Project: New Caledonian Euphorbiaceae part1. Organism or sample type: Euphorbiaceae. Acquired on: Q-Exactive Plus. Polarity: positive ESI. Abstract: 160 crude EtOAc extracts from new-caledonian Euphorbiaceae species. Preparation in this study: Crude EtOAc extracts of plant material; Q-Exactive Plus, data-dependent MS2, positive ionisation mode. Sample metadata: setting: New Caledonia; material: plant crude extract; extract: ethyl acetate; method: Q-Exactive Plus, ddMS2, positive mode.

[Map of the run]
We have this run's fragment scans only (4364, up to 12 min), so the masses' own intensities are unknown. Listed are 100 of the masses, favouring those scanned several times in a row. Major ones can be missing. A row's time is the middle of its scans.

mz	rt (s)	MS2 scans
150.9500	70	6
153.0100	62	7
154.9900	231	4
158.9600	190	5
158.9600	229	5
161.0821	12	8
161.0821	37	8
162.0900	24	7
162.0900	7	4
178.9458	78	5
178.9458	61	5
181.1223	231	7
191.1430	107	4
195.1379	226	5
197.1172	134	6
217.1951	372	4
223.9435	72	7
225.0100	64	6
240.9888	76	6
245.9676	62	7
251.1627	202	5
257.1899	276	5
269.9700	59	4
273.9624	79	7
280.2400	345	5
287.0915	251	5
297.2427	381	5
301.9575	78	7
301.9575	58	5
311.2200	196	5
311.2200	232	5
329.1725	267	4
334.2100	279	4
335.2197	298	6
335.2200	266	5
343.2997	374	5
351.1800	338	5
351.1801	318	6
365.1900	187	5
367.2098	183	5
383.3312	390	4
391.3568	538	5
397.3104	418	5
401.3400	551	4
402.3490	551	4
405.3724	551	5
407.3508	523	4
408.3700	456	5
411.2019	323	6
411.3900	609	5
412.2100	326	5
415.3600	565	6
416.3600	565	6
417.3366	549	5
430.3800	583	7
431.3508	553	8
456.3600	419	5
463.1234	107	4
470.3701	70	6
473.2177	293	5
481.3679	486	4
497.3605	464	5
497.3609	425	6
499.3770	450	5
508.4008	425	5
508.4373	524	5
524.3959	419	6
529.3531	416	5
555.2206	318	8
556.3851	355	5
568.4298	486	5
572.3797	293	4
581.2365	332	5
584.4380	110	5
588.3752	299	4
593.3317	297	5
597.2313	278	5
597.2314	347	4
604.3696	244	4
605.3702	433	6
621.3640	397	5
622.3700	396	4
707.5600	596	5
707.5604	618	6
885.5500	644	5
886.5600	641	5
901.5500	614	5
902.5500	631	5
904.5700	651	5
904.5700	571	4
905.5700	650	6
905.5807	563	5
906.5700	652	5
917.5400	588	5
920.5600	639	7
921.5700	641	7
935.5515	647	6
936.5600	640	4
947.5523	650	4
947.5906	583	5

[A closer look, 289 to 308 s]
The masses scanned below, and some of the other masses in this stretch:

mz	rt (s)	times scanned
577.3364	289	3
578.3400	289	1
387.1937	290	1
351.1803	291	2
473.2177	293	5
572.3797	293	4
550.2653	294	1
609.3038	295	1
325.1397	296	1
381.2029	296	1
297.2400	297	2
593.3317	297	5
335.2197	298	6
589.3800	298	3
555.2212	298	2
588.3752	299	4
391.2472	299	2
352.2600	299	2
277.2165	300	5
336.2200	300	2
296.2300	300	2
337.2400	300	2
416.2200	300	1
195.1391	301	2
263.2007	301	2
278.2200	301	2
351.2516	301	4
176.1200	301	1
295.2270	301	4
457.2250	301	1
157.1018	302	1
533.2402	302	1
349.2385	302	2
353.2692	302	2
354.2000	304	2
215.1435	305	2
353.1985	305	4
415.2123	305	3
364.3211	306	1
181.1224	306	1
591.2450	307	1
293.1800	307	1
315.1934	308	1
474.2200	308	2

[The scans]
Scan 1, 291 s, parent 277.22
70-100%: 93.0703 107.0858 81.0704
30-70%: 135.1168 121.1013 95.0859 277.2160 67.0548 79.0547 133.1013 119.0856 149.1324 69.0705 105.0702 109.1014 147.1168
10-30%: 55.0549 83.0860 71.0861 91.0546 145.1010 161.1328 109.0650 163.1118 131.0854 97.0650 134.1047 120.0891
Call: Low-mass fragments fit 71.0861 C5H11+, 69.0705 C5H9+, 67.0548 C5H7+, 55.0549 C4H7+. Formula: undetermined. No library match.

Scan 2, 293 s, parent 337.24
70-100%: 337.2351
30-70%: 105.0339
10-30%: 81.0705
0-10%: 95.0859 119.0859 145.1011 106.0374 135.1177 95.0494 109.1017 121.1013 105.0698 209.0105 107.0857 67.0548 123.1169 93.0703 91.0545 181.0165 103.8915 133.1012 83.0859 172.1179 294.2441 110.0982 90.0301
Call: Low-mass fragments fit 123.1169 C9H15+, 119.0859 C9H11+, 109.1017 C8H13+, 107.0857 C8H11+, 105.0698 C8H9+, 95.0859 C7H11+, 93.0703 C7H9+, 91.0545 C7H7+, 83.0859 C6H11+, 81.0705 C6H9+, 67.0548 C5H7+. Formula: undetermined. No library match.

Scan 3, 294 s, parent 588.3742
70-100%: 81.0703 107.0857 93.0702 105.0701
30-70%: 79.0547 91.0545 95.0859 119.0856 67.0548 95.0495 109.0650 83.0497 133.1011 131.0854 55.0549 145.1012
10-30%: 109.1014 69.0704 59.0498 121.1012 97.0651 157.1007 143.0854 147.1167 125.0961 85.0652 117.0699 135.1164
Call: Low-mass fragments fit 143.0854 C11H11+, 131.0854 C10H11+, 119.0856 C9H11+, 117.0699 C9H9+, 109.1014 C8H13+, 107.0857 C8H11+, 105.0701 C8H9+, 95.0859 C7H11+, 93.0702 C7H9+, 91.0545 C7H7+, 81.0703 C6H9+, 79.0547 C6H7+, 69.0704 C5H9+, 67.0548 C5H7+, 59.0498 C3H7O+, 55.0549 C4H7+. Often a marker: 91.0545 (benzyl or tropylium); isomers are possible. Formula: undetermined. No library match.

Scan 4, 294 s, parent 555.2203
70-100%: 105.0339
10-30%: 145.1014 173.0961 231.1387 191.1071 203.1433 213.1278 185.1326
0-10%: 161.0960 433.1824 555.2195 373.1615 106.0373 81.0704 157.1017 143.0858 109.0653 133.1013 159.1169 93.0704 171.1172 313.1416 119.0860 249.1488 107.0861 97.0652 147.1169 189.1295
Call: Low-mass fragments fit 171.1172 C13H15+, 157.1017 C12H13+, 143.0858 C11H11+, 119.0860 C9H11+, 93.0704 C7H9+, 81.0704 C6H9+. Formula: undetermined. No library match.

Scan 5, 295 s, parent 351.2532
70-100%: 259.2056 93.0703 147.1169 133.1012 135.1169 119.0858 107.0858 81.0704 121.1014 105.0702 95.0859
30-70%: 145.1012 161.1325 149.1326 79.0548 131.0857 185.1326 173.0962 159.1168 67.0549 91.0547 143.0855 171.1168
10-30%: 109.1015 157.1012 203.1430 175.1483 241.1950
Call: Low-mass fragments fit 161.1325 C12H17+, 149.1326 C11H17+, 143.0855 C11H11+, 131.0857 C10H11+, 119.0858 C9H11+, 109.1015 C8H13+, 107.0858 C8H11+, 105.0702 C8H9+, 95.0859 C7H11+, 93.0703 C7H9+, 91.0547 C7H7+, 81.0704 C6H9+, 79.0548 C6H7+, 67.0549 C5H7+. Often a marker: 91.0547 (benzyl or tropylium); isomers are possible. Formula: undetermined. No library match.

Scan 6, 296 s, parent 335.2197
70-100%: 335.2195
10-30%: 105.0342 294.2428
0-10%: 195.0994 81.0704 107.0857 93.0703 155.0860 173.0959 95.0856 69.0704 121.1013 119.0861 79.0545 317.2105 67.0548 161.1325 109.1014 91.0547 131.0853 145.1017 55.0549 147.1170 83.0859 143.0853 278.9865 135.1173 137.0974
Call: Low-mass fragments fit 161.1325 C12H17+, 143.0853 C11H11+, 137.0974 C9H13O+, 131.0853 C10H11+, 119.0861 C9H11+, 109.1014 C8H13+, 107.0857 C8H11+, 95.0856 C7H11+, 93.0703 C7H9+, 91.0547 C7H7+, 83.0859 C6H11+, 81.0704 C6H9+, 79.0545 C6H7+, 69.0704 C5H9+, 67.0548 C5H7+, 55.0549 C4H7+. Often a marker: 91.0547 (benzyl or tropylium); isomers are possible. Formula: undetermined. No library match.

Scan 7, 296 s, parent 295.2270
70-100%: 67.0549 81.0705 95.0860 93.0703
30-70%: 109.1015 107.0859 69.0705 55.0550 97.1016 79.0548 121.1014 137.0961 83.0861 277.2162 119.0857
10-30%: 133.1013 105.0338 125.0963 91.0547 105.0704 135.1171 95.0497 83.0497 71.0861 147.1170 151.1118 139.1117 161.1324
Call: C18H30O3, seen as [M+H]+: FA 18:3;O. Belongs to fatty acid.
Peaks:
55.0550: C4H7+
67.0549: C5H7+
69.0705: C5H9+
71.0861: C5H11+
79.0548: C6H7+
81.0705: C6H9+
83.0497: C5H7O+
83.0861: C6H11+
91.0547: C7H7+
93.0703: C7H9+
95.0497: C6H7O+
95.0860: C7H11+
97.1016: C7H13+
105.0704: C8H9+
107.0859: C8H11+
109.1015: C8H13+
119.0857: C9H11+
125.0963: C8H13O+
137.0961: C9H13O+
151.1118: C10H15O+
161.1324: C12H17+
277.2162: C18H29O2+

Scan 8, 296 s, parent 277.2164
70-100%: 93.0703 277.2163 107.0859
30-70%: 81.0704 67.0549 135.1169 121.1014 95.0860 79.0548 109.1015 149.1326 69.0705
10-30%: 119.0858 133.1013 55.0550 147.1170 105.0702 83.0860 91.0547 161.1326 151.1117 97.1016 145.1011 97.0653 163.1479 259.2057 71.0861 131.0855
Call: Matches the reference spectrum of FA 18:4: C18H28O2, ion [M+H]+. Compound class: fatty acid.
Peaks:
55.0550: C4H7+
67.0549: C5H7+
69.0705: C5H9+
71.0861: C5H11+
79.0548: C6H7+
81.0704: C6H9+
83.0860: C6H11+
91.0547: C7H7+
93.0703: C7H9+
95.0860: C7H11+
97.0653: C6H9O+
97.1016: C7H13+
105.0702: C8H9+
107.0859: C8H11+
109.1015: C8H13+
119.0858: C9H11+
131.0855: C10H11+
149.1326: C11H17+
151.1117: C10H15O+
161.1326: C12H17+
163.1479: C12H19+
259.2057: C18H27O+
277.2163: precursor

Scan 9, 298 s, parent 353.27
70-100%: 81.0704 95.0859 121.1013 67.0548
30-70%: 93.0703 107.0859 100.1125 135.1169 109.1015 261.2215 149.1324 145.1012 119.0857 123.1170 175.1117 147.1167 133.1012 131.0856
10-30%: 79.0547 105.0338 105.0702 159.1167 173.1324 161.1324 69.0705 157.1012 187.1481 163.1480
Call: Lipid MG 18:3 (C21H36O4, [M+H]+), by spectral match. The chain is known only by its carbons and double bonds. Belongs to monoacylglycerol.
Peaks:
67.0548: C5H7+
69.0705: C5H9+
79.0547: C6H7+
81.0704: C6H9+
93.0703: C7H9+
95.0859: C7H11+
105.0702: C8H9+
107.0859: C8H11+
109.1015: C8H13+
119.0857: C9H11+
123.1170: C9H15+
131.0856: C10H11+
149.1324: C11H17+
161.1324: C12H17+
163.1480: C12H19+
173.1324: C13H17+
187.1481: C14H19+
261.2215: C18H29O+

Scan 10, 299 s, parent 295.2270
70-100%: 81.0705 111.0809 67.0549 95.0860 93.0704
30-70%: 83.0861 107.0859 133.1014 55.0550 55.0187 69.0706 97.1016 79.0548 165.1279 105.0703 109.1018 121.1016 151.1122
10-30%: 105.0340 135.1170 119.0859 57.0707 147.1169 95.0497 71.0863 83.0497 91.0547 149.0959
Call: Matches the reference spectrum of FA 18:3;O: C18H30O3, ion [M+H]+. (fatty acid).
Peaks:
55.0550: C4H7+
57.0707: C4H9+
67.0549: C5H7+
69.0706: C5H9+
71.0863: C5H11+
79.0548: C6H7+
81.0705: C6H9+
83.0497: C5H7O+
83.0861: C6H11+
91.0547: C7H7+
93.0704: C7H9+
95.0497: C6H7O+
95.0860: C7H11+
97.1016: C7H13+
105.0703: C8H9+
107.0859: C8H11+
109.1018: C8H13+
119.0859: C9H11+
151.1122: C10H15O+
165.1279: C11H17O+

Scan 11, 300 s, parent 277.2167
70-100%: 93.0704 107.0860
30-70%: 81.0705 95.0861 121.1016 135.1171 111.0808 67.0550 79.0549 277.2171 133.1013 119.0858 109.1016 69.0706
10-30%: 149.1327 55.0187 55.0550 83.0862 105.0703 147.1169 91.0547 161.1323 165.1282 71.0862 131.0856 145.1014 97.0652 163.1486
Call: [M+H]+ of FA 18:4, C18H28O2; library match, given at the level the spectrum supports. Compound class: fatty acid.
Peaks:
55.0187: C3H3O+
55.0550: C4H7+
67.0550: C5H7+
69.0706: C5H9+
71.0862: C5H11+
79.0549: C6H7+
81.0705: C6H9+
83.0862: C6H11+
91.0547: C7H7+
93.0704: C7H9+
95.0861: C7H11+
97.0652: C6H9O+
105.0703: C8H9+
107.0860: C8H11+
109.1016: C8H13+
111.0808: C7H11O+
119.0858: C9H11+
131.0856: C10H11+
149.1327: C11H17+
161.1323: C12H17+
163.1486: C12H19+
165.1282: C11H17O+
277.2171: precursor

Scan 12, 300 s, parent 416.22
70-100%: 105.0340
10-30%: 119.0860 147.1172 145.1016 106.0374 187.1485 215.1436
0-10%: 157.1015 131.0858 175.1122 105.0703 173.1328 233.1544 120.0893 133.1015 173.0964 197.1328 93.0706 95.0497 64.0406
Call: Low-mass fragments fit 173.1328 C13H17+, 157.1015 C12H13+, 131.0858 C10H11+, 119.0860 C9H11+, 105.0703 C8H9+. Formula: undetermined. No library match.

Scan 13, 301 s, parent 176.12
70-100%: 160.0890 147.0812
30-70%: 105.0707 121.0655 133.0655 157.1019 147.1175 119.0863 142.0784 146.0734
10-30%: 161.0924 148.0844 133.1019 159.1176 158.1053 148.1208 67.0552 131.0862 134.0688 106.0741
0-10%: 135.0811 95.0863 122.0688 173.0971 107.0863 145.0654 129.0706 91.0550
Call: Low-mass fragments fit 131.0862 C10H11+, 129.0706 C10H9+, 121.0655 C8H9O+, 119.0863 C9H11+, 107.0863 C8H11+, 105.0707 C8H9+, 95.0863 C7H11+, 91.0550 C7H7+, 67.0552 C5H7+. Formula: undetermined. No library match.

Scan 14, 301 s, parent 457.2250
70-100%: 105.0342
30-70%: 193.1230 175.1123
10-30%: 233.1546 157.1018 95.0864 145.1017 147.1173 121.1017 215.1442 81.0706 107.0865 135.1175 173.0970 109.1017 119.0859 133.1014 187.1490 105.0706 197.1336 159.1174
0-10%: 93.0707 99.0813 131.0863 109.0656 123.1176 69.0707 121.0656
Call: Low-mass fragments fit 157.1018 C12H13+, 131.0863 C10H11+, 123.1176 C9H15+, 121.0656 C8H9O+, 119.0859 C9H11+, 109.1017 C8H13+, 109.0656 C7H9O+, 107.0865 C8H11+, 105.0706 C8H9+, 99.0813 C6H11O+, 95.0864 C7H11+, 93.0707 C7H9+, 81.0706 C6H9+, 69.0707 C5H9+. Formula: undetermined. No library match.

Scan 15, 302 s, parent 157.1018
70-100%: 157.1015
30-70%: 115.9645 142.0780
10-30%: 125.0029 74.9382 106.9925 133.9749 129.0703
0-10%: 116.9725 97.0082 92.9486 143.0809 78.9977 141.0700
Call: Low-mass fragments fit 129.0703 C10H9+. Formula: undetermined. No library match.

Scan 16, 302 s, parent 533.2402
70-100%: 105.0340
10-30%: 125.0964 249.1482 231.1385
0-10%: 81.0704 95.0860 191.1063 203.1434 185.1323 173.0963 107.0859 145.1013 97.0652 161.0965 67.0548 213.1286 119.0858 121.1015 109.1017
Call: Low-mass fragments fit 119.0858 C9H11+, 109.1017 C8H13+, 107.0859 C8H11+, 95.0860 C7H11+, 81.0704 C6H9+, 67.0548 C5H7+. Formula: undetermined. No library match.

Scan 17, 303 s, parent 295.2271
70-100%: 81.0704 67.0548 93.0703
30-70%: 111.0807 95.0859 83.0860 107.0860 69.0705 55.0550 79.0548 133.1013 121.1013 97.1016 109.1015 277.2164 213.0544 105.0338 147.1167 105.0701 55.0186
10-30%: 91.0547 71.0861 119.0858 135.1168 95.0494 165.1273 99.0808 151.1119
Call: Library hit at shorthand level: FA 18:3;O | C18H30O3 | [M+H]+. Compound class: fatty acid.
Peaks:
55.0550: C4H7+
67.0548: C5H7+
69.0705: C5H9+
71.0861: C5H11+
79.0548: C6H7+
81.0704: C6H9+
83.0860: C6H11+
91.0547: C7H7+
93.0703: C7H9+
95.0494: C6H7O+
95.0859: C7H11+
97.1016: C7H13+
99.0808: C6H11O+
105.0701: C8H9+
107.0860: C8H11+
109.1015: C8H13+
119.0858: C9H11+
151.1119: C10H15O+
165.1273: C11H17O+
277.2164: C18H29O2+

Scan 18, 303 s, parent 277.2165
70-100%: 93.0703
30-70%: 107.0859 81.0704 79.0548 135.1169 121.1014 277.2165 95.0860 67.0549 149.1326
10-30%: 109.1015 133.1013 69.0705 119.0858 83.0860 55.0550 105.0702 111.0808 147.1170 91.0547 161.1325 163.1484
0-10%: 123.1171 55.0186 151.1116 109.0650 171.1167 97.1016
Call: [M+H]+ of FA 18:4, C18H28O2; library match, given at the level the spectrum supports. Double-bond position and branching are not determined. (fatty acid).
Peaks:
55.0550: C4H7+
67.0549: C5H7+
69.0705: C5H9+
79.0548: C6H7+
81.0704: C6H9+
83.0860: C6H11+
91.0547: C7H7+
93.0703: C7H9+
95.0860: C7H11+
97.1016: C7H13+
105.0702: C8H9+
107.0859: C8H11+
109.0650: C7H9O+
109.1015: C8H13+
111.0808: C7H11O+
119.0858: C9H11+
123.1171: C9H15+
149.1326: C11H17+
151.1116: C10H15O+
161.1325: C12H17+
163.1484: C12H19+
277.2165: precursor

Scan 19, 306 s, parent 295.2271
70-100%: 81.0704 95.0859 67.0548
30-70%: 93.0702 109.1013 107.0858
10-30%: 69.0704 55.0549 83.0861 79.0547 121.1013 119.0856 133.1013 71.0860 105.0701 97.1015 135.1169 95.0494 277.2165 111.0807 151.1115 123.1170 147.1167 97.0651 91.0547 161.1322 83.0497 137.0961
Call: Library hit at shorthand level: FA 18:3;O | C18H30O3 | [M+H]+. Belongs to fatty acid.
Peaks:
55.0549: C4H7+
67.0548: C5H7+
69.0704: C5H9+
71.0860: C5H11+
79.0547: C6H7+
81.0704: C6H9+
83.0497: C5H7O+
83.0861: C6H11+
91.0547: C7H7+
93.0702: C7H9+
95.0494: C6H7O+
95.0859: C7H11+
97.0651: C6H9O+
97.1015: C7H13+
105.0701: C8H9+
107.0858: C8H11+
109.1013: C8H13+
119.0856: C9H11+
123.1170: C9H15+
137.0961: C9H13O+
151.1115: C10H15O+
161.1322: C12H17+
277.2165: C18H29O2+

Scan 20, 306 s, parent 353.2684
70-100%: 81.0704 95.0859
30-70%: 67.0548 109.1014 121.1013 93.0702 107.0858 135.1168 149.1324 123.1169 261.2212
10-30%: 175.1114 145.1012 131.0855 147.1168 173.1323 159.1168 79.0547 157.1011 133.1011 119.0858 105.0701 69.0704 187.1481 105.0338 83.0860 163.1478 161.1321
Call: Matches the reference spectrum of MG 18:3: C21H36O4, ion [M+H]+. Compound class: monoacylglycerol.
Peaks:
67.0548: C5H7+
69.0704: C5H9+
79.0547: C6H7+
81.0704: C6H9+
83.0860: C6H11+
93.0702: C7H9+
95.0859: C7H11+
105.0701: C8H9+
107.0858: C8H11+
109.1014: C8H13+
119.0858: C9H11+
123.1169: C9H15+
131.0855: C10H11+
149.1324: C11H17+
161.1321: C12H17+
163.1478: C12H19+
173.1323: C13H17+
187.1481: C14H19+
261.2212: C18H29O+

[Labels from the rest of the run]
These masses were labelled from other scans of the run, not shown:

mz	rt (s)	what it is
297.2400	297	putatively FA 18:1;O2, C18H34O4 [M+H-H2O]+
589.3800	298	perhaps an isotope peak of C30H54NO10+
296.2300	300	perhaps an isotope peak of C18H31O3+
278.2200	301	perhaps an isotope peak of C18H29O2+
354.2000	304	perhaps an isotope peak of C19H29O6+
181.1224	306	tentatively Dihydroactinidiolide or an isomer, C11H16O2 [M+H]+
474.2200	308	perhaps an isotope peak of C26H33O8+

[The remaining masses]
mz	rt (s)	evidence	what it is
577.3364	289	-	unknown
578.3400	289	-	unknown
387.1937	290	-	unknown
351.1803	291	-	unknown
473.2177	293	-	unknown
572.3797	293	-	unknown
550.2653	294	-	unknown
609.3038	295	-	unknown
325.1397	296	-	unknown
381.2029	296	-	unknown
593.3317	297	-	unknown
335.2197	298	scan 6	unknown
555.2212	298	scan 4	unknown
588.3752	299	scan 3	unknown
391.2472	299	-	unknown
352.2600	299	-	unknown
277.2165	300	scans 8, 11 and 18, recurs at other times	putatively FA 18:4, C18H28O2 [M+H]+ (perhaps background, or a peak's tail)
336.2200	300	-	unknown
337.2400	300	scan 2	unknown
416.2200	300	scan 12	unknown
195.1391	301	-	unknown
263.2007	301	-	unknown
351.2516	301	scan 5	unknown
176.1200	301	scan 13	unknown
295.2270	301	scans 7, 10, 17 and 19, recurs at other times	putatively FA 18:3;O, C18H30O3 [M+H]+ (perhaps background, or a peak's tail)
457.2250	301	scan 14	unknown
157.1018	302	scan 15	unknown
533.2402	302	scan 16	unknown
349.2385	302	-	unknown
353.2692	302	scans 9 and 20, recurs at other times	putatively MG 18:3, C21H36O4 [M+H]+ (perhaps background, or a peak's tail)
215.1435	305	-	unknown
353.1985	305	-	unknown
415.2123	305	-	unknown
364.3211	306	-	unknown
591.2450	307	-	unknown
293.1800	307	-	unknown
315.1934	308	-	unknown